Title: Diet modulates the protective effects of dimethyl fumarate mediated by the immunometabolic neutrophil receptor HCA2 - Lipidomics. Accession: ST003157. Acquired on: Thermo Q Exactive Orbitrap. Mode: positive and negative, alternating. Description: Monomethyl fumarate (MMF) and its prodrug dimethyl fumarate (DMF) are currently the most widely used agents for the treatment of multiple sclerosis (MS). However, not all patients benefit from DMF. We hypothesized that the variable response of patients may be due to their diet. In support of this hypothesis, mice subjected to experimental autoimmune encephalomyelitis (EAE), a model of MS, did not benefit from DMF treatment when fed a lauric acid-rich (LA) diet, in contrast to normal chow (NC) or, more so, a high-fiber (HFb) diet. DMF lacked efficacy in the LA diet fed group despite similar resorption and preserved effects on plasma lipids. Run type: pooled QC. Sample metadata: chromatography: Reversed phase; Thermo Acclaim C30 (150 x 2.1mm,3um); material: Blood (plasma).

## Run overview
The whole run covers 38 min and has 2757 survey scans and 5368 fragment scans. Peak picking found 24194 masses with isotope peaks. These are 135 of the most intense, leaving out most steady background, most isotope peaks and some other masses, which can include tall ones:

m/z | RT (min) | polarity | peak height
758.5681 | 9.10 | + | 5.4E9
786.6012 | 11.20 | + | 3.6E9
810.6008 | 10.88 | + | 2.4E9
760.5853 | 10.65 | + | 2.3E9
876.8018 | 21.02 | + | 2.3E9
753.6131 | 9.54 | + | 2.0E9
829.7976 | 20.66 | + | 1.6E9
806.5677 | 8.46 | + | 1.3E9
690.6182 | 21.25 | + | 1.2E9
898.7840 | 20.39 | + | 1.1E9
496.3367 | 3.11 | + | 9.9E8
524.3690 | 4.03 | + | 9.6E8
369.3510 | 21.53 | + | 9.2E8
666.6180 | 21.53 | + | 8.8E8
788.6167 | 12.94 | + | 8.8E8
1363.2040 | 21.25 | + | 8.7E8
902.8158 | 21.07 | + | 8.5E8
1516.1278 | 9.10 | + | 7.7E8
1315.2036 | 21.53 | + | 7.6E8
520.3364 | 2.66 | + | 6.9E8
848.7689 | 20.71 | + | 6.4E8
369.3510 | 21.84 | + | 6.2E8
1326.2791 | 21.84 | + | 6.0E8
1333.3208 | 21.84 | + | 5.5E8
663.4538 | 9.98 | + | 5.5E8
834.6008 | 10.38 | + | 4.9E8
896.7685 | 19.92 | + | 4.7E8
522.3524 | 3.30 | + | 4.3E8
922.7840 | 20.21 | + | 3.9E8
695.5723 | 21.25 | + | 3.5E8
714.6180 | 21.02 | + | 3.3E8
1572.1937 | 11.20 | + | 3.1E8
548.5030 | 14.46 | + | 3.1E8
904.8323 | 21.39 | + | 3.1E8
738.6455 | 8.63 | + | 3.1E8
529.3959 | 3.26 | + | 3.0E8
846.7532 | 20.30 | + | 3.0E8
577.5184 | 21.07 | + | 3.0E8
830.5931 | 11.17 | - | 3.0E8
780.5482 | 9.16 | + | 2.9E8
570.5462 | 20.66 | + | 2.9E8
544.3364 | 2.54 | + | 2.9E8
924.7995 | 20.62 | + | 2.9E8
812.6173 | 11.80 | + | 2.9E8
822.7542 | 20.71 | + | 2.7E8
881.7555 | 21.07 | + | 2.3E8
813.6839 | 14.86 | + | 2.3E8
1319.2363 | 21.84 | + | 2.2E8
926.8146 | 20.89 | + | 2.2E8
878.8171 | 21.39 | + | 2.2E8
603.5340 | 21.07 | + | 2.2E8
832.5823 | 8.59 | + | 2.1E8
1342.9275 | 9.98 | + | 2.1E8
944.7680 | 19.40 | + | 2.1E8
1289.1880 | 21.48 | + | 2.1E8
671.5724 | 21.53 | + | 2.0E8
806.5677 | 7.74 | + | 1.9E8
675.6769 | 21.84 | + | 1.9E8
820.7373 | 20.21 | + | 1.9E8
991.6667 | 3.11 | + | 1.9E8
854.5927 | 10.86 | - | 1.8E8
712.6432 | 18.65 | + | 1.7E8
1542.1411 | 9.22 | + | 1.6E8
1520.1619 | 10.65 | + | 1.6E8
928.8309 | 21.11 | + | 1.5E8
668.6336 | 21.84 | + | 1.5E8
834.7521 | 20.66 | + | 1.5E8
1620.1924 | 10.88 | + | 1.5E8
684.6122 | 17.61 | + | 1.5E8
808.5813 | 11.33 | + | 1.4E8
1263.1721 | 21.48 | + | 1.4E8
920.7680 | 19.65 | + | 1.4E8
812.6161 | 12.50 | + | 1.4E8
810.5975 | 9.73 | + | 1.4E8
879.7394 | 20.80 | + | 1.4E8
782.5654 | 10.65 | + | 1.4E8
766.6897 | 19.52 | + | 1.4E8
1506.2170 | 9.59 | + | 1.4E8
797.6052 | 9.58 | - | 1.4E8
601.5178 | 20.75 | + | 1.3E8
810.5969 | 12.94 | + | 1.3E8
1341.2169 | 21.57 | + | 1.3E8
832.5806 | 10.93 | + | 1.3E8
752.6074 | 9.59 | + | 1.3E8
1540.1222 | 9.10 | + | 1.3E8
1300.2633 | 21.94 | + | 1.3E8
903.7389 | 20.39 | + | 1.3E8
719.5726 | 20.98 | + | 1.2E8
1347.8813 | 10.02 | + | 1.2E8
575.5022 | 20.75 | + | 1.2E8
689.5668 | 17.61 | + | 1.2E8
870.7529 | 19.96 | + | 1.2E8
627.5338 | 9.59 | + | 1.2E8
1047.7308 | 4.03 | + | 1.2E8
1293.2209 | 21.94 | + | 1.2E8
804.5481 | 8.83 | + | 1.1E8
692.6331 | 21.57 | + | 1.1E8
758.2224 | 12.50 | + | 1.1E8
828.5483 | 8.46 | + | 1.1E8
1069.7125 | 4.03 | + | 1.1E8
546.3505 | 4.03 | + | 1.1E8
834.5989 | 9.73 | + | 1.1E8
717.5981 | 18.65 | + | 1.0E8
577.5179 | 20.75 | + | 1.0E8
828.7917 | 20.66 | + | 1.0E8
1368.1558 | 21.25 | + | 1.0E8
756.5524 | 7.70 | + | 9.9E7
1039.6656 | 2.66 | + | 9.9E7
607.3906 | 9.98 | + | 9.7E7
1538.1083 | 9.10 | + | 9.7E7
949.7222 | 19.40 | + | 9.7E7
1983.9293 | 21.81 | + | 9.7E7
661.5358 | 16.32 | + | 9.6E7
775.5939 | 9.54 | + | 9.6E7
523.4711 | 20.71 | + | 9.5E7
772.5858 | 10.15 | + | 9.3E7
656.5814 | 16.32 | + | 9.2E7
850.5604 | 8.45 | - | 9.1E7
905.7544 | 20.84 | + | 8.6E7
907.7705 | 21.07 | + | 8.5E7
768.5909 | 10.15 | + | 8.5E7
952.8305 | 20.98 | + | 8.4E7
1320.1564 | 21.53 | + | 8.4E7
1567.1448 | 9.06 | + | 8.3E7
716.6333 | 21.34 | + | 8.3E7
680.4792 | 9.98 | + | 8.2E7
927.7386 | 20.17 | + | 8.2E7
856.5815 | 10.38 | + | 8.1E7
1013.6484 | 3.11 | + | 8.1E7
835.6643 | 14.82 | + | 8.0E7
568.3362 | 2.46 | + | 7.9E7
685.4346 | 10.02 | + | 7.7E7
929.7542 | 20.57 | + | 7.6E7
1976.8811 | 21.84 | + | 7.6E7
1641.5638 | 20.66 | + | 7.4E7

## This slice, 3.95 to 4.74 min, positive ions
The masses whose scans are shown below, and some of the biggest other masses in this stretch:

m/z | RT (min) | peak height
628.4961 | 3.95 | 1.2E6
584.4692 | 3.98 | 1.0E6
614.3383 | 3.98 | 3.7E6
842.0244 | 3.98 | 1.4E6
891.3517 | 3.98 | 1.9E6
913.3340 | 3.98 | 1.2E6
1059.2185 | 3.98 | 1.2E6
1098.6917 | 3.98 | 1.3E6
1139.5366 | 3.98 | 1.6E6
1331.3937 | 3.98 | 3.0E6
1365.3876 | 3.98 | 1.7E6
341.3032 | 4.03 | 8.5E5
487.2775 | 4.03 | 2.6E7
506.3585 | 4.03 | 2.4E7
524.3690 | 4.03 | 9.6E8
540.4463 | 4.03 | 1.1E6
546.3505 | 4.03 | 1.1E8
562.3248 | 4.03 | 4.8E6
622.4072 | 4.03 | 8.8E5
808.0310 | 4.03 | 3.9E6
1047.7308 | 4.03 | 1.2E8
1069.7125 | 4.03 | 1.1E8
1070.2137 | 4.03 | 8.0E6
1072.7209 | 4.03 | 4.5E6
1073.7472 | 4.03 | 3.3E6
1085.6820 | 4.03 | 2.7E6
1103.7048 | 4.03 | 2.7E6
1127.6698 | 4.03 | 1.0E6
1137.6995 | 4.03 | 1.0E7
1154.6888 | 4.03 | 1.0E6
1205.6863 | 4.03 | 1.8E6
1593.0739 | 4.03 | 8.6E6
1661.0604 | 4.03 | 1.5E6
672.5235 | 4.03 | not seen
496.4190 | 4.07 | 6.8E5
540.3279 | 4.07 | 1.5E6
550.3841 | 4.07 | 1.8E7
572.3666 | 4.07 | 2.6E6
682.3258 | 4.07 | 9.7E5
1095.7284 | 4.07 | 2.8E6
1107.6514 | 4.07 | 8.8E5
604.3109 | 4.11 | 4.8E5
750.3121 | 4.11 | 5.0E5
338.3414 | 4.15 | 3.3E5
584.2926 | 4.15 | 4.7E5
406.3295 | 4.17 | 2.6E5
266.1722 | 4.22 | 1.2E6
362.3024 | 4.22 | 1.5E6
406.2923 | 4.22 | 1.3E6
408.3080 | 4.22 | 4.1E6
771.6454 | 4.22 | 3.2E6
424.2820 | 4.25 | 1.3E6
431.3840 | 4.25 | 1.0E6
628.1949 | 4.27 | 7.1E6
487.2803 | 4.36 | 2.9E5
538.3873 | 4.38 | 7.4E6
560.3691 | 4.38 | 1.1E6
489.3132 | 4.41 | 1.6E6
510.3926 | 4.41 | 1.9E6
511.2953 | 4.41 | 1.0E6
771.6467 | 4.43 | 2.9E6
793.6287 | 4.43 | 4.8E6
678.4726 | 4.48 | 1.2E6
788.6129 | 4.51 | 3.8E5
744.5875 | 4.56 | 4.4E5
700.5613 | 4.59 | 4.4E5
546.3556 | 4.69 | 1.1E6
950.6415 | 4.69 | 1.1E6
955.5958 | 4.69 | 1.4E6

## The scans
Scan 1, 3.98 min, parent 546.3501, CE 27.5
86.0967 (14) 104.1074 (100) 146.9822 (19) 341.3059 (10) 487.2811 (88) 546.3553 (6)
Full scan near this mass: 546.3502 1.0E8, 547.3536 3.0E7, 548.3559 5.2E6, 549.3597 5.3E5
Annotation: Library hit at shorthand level: LPC 18:0 | C26H54NO7P | [M+Na]+. The spectrum gives chain length, not branching or attachment site.
Assigned peaks:
86.0967 C5H12N+
104.1074 C5H14NO+
146.9822 C2H5NaO4P+
341.3059 C21H41O3+
487.2811 C23H45NaO7P+ (C3H9N lost)
546.3553 C26H54NNaO7P+ precursor

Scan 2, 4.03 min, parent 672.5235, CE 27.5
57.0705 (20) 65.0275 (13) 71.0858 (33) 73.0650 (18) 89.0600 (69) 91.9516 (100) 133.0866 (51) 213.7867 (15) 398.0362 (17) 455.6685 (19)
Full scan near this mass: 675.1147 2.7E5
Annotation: C34H74NO11+; most likely C34H70O11 as [M+NH4]+. No structure assigned.
Candidates for C34H70O11 [M+NH4]+, with the chance of each:
CCCCCCCCCCCCCCOCCOCCOCCOCCOCCOCCOCCOCCOCCOCCO, p=16%
not listed, p=84%
Assigned peaks:
57.0705 C4H9+
71.0858 C5H11+
73.0650 C4H9O+
89.0600 C4H9O2+
133.0866 C6H13O3+

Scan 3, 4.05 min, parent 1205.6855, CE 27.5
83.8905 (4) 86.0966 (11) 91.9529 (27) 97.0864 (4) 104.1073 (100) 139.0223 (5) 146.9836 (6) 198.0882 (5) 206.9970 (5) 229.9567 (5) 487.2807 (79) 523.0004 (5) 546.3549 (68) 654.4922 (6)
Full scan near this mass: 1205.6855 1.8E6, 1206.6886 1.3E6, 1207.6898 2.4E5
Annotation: No confident formula. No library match.

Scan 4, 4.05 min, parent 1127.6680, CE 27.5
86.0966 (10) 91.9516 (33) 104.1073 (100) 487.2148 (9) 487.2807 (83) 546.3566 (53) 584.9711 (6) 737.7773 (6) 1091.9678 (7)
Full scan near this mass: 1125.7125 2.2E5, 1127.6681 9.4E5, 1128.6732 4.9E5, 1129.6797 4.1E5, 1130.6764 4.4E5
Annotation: No confident formula. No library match.

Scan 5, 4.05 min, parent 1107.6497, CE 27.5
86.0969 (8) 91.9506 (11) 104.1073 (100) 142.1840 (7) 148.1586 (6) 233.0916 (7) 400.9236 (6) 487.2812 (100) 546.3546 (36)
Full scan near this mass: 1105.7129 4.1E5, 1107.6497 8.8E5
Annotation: No confident formula. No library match.

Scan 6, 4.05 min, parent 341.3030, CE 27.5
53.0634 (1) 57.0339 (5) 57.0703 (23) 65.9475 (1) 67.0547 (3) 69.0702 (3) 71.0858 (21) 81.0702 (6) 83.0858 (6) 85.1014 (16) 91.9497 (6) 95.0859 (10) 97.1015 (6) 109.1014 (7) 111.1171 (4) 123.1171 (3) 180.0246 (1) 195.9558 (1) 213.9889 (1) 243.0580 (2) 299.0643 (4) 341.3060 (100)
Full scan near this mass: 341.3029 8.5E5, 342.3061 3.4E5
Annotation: Best ion formula, uncertain: C21H41O3+.
Assigned peaks:
57.0339 C3H5O+
57.0703 C4H9+
67.0547 C5H7+
69.0702 C5H9+
71.0858 C5H11+
81.0702 C6H9+
83.0858 C6H11+
85.1014 C6H13+
95.0859 C7H11+
97.1015 C7H13+
109.1014 C8H13+
111.1171 C8H15+
123.1171 C9H15+
341.3060 C21H41O3+ precursor

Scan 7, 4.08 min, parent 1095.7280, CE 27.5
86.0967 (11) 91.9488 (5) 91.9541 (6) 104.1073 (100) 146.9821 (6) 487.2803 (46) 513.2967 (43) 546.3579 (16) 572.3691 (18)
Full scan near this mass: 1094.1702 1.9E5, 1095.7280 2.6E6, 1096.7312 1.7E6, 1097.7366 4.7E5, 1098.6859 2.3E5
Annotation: No confident formula. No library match.

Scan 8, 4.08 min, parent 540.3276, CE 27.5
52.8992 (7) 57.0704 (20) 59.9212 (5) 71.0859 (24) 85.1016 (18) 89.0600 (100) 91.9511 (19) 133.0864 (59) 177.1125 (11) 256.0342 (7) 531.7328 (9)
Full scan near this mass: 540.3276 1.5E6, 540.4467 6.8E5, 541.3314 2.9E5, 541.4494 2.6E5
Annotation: Formula candidates: C25H51NO9P+ 0.44; C27H46N3O8+ 0.08. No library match.

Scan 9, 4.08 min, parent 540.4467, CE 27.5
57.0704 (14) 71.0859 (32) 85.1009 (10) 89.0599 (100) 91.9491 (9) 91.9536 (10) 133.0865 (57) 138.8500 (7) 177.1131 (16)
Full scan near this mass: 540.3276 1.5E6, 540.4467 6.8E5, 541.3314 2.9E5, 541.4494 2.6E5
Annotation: [M+NH4]+ of C28H58O8; a weak lead is CCCCCCCCCCCCCCOCCOCCOCCOCCOCCOCCOCCO or something close to it. The spectrum may be mixed.
Assigned peaks:
57.0704 C4H9+
71.0859 C5H11+
85.1009 C6H13+

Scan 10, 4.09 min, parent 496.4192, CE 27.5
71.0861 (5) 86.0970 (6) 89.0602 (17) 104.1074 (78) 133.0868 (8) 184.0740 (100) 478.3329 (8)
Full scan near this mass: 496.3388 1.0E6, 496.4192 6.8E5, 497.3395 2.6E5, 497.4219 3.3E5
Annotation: No confident formula. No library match. The spectrum may be mixed.

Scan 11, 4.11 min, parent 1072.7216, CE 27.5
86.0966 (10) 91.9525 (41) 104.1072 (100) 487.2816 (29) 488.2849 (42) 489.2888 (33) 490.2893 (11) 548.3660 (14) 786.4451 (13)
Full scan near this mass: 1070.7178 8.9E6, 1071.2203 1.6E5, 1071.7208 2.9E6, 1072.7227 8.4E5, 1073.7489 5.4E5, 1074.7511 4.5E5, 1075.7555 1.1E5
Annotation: No confident formula. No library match.

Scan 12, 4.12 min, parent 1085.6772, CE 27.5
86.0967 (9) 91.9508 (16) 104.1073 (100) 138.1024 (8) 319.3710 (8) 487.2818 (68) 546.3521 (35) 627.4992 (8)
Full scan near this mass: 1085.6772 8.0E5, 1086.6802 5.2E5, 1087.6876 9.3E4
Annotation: Elutes with scan 1, and the two masses fit one molecule, C26H54NO7P, as [M+Na]+ there and [2M+K]+ here. Going by this scan only: No confident formula. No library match.

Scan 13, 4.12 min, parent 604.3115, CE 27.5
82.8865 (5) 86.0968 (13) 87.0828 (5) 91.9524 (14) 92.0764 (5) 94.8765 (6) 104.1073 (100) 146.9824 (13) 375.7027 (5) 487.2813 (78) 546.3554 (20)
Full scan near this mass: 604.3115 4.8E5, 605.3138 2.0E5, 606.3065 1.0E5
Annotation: No confident formula. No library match.

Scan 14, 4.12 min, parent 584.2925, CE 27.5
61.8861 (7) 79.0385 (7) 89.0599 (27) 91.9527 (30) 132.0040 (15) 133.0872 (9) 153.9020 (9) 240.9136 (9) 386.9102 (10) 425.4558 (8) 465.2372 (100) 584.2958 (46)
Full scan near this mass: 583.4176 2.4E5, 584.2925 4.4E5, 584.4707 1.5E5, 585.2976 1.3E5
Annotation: No confident formula. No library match.

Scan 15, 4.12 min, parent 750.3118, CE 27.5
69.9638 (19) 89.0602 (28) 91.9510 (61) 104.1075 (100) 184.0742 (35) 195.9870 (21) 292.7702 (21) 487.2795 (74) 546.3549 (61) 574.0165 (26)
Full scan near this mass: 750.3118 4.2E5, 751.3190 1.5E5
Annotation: No confident formula. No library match.

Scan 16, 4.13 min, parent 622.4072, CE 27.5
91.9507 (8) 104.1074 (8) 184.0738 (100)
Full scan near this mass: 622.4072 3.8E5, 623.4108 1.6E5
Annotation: Likely the lipid PC 23:1;O (C31H60NO9P, [M+H]+).
Assigned peaks:
104.1074 C5H14NO+
184.0738 C5H15NO4P+

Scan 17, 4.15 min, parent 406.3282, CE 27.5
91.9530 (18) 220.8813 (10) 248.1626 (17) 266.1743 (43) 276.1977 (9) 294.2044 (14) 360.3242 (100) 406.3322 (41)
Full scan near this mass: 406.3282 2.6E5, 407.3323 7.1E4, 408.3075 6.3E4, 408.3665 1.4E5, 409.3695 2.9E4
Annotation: Best ion formula, uncertain: C23H45NNaO3+.
Assigned peaks:
248.1626 C13H23NNaO2+ (C10H22O lost)
266.1743 C13H25NNaO3+ (C10H20 lost)
294.2044 C15H29NNaO3+ (C8H16 lost)
360.3242 C22H43NNaO+ (CH2O2 lost)
406.3322 C23H45NNaO3+ precursor

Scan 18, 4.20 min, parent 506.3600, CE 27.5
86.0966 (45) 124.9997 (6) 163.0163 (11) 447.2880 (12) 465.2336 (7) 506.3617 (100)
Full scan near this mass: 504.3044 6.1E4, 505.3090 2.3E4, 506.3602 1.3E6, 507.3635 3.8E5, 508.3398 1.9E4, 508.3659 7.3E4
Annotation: Composition C26H53NO6P+; not identified further. Class: Glycerophospholipids.
Assigned peaks:
86.0966 C5H12N+
124.9997 C2H6O4P+
163.0163 C5H8O4P+
447.2880 C23H44O6P+ (C3H9N lost)
506.3617 C26H53NO6P+ precursor

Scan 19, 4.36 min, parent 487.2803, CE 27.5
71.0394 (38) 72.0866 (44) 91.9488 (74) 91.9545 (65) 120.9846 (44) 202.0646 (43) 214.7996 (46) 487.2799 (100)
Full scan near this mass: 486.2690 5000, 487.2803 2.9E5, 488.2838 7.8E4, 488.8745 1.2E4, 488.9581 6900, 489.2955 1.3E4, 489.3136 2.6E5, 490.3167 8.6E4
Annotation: Best ion formula, uncertain: C23H45NaO7P+. This scan alone may not settle the call. Much of the strong signal is not assigned to this ion.

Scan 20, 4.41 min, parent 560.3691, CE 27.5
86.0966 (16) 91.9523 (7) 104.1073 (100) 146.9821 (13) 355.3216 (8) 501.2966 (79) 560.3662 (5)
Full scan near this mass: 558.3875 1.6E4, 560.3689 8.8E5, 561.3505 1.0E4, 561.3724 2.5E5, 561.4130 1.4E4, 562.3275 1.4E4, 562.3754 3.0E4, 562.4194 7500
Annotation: C27H56NNaO7P+; most likely C27H56NO7P as [M+Na]+. No structure assigned.
Assigned peaks:
86.0966 C5H12N+
104.1073 C5H14NO+
146.9821 C2H5NaO4P+
355.3216 C22H43O3+
501.2966 C24H47NaO7P+ (C3H9N lost)
560.3662 C27H56NNaO7P+ precursor

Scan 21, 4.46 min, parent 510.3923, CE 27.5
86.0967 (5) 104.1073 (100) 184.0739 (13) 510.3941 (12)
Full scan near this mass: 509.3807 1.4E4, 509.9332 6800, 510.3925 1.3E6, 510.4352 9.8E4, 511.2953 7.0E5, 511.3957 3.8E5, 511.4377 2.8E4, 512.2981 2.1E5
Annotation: Likely the lipid LPC O-18:0 (C26H56NO6P, [M+H]+).
Assigned peaks:
86.0967 C5H12N+
104.1073 C5H14NO+
184.0739 C5H15NO4P+
510.3941 C26H57NO6P+ precursor

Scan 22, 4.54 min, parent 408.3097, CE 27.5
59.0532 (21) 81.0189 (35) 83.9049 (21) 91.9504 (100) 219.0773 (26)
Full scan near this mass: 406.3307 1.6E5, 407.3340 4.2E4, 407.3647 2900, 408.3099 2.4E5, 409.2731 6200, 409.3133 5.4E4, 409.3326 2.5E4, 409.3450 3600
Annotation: Best ion formula, uncertain: C24H42NO4+. Much of the strong signal is not assigned to this ion.

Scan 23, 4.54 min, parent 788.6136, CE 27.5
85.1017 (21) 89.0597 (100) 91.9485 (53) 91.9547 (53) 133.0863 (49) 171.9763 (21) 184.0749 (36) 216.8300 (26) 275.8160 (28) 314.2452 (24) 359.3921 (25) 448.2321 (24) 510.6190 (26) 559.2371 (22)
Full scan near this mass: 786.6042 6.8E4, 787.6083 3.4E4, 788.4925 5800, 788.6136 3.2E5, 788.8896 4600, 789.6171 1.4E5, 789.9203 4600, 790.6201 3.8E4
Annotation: No confident formula. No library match.

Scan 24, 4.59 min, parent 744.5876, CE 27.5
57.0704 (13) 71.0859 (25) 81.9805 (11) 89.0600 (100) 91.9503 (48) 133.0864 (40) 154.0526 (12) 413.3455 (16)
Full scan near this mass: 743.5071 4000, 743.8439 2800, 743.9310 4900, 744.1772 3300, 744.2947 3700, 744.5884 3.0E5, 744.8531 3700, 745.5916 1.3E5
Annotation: [M+NH4]+ of C38H78O12; a weak lead is CCCCCCCCCCCCCCCCOCCOCCOCCOCCOCCOCCOCCOCCOCCOCCOCCO or something close to it.
Assigned peaks:
57.0704 C4H9+
71.0859 C5H11+
89.0600 C4H9O2+
133.0864 C6H13O3+

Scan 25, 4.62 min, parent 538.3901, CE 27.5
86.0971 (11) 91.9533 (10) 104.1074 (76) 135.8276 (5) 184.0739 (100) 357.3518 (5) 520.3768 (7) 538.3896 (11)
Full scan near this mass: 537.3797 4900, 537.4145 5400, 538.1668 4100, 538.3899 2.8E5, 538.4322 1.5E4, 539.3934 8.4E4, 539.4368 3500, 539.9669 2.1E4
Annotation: This mass peaks at the same time as that of scan 20, and together they fit one molecule, C27H56NO7P, as [M+Na]+ there and [M+H]+ here. Tentatively the lipid LPC 19:0 (C27H56NO7P, [M+H]+).
Assigned peaks:
86.0971 C5H12N+
104.1074 C5H14NO+
184.0739 C5H15NO4P+
357.3518 C26H45+
520.3768 C27H55NO6P+ (H2O lost)
538.3896 C27H57NO7P+ precursor

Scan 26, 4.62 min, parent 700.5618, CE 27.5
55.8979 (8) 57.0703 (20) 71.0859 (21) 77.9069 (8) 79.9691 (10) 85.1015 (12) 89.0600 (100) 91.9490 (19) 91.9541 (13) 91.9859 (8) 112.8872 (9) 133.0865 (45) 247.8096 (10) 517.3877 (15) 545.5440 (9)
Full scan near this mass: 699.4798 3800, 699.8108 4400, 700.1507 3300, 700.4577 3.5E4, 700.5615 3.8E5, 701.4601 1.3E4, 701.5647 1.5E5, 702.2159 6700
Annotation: No confident formula. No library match.

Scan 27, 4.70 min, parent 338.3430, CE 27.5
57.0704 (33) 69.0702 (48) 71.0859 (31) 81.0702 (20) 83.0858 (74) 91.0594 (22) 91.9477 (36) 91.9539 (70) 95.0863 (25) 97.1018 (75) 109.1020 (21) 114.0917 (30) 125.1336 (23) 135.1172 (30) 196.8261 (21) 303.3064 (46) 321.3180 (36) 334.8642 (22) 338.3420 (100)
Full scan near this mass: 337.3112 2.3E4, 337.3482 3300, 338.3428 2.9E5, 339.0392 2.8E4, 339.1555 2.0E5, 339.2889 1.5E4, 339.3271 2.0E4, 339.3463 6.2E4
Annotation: Tentatively the lipid FA 22:1 amide (C22H43NO, [M+H]+).
Assigned peaks:
57.0704 C4H9+
69.0702 C5H9+
71.0859 C5H11+
81.0702 C6H9+
83.0858 C6H11+
95.0863 C7H11+
97.1018 C7H13+
109.1020 C8H13+
114.0917 C6H12NO+
125.1336 C9H17+
135.1172 C10H15+
303.3064 C22H39+ (H2O + NH3 lost)
321.3180 C22H41O+ (NH3 lost)
338.3420 C22H44NO+ precursor

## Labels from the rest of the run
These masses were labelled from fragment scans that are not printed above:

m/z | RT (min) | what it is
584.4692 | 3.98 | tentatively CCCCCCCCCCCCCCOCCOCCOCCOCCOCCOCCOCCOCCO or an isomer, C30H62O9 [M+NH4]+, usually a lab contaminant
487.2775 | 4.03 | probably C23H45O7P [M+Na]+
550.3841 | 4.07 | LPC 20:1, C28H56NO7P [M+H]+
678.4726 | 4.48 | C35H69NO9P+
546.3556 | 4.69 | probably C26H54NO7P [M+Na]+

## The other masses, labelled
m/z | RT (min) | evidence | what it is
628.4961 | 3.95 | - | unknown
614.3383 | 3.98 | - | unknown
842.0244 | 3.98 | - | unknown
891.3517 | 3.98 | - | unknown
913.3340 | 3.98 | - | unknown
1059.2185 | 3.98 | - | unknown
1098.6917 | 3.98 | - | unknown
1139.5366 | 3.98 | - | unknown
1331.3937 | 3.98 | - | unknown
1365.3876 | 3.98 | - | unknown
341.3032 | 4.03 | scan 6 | tentatively C21H41O3+
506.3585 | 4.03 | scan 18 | C26H53NO6P+
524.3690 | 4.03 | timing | probably [M+H]+ of the molecule that gives 546.3505 (putatively LPC 18:0)
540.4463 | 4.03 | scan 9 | tentatively CCCCCCCCCCCCCCOCCOCCOCCOCCOCCOCCOCCO or an isomer, C28H58O8 [M+NH4]+ (the spectrum may be mixed), usually a lab contaminant
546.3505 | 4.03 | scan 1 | putatively LPC 18:0, C26H54NO7P [M+Na]+
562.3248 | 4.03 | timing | probably [M+K]+ of the molecule that gives 546.3505 (putatively LPC 18:0)
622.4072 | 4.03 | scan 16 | likely PC 23:1;O, C31H60NO9P [M+H]+
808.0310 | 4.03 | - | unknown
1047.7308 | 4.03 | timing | probably [2M+H]+ of the molecule that gives 546.3505 (putatively LPC 18:0)
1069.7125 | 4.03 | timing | probably [2M+Na]+ of the molecule that gives 546.3505 (putatively LPC 18:0)
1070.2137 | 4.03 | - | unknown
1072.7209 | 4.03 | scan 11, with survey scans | probably an isotope peak of 1069.7125
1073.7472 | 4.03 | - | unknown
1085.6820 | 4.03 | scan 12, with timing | probably [2M+K]+ of the molecule that gives 546.3505 (putatively LPC 18:0)
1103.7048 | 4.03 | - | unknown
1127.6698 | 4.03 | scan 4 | unknown
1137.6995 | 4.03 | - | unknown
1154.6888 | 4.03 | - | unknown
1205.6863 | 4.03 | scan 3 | unknown
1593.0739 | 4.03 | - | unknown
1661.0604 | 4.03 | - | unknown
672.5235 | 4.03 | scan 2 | probably C34H70O11 [M+NH4]+ (not in the survey scan, so doubtful)
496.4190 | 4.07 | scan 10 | unknown
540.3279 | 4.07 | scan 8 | unknown
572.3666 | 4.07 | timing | probably [M+Na]+ of the molecule that gives 550.3841 (LPC 20:1)
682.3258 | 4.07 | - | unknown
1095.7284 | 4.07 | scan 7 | unknown
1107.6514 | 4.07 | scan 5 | unknown
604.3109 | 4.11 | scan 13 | unknown
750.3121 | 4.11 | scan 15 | unknown
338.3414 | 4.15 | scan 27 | tentatively FA 22:1 amide, C22H43NO [M+H]+, usually a lab contaminant
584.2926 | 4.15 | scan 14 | unknown
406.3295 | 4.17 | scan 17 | tentatively C23H45NNaO3+
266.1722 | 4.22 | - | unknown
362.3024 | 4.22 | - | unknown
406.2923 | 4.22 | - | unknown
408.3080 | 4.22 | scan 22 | tentatively C24H42NO4+ (the spectrum may be mixed)
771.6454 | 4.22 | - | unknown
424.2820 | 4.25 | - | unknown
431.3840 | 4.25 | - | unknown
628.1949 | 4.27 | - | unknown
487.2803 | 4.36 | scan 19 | tentatively C23H45NaO7P+ (the spectrum may be mixed)
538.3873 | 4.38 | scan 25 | tentatively LPC 19:0, C27H56NO7P [M+H]+
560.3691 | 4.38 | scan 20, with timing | probably [M+Na]+ of the molecule that gives 538.3873 (tentatively LPC 19:0)
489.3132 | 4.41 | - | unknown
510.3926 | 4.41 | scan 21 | likely LPC O-18:0, C26H56NO6P [M+H]+
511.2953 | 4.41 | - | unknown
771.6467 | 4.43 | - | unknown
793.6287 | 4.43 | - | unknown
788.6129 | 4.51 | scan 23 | unknown
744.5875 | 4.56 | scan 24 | tentatively CCCCCCCCCCCCCCCCOCCOCCOCCOCCOCCOCCOCCOCCOCCOCCOCCO or an isomer, C38H78O12 [M+NH4]+, usually a lab contaminant
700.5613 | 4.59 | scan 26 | unknown
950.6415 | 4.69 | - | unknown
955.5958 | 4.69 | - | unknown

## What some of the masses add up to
- At 4.03 min, 6 masses probably come from one molecule, putatively LPC 18:0 (C26H54NO7P): 546.3505 [M+Na]+, 524.3690 [M+H]+, 562.3248 [M+K]+, 1047.7308 [2M+H]+, 1069.7125 [2M+Na]+ and 1085.6820 [2M+K]+.
- At 4.07 min, 2 masses probably come from one molecule, LPC 20:1 (C28H56NO7P): 550.3841 [M+H]+ and 572.3666 [M+Na]+.
- At 4.38 min, 2 masses probably come from one molecule, tentatively LPC 19:0 (C27H56NO7P): 538.3873 [M+H]+ and 560.3691 [M+Na]+.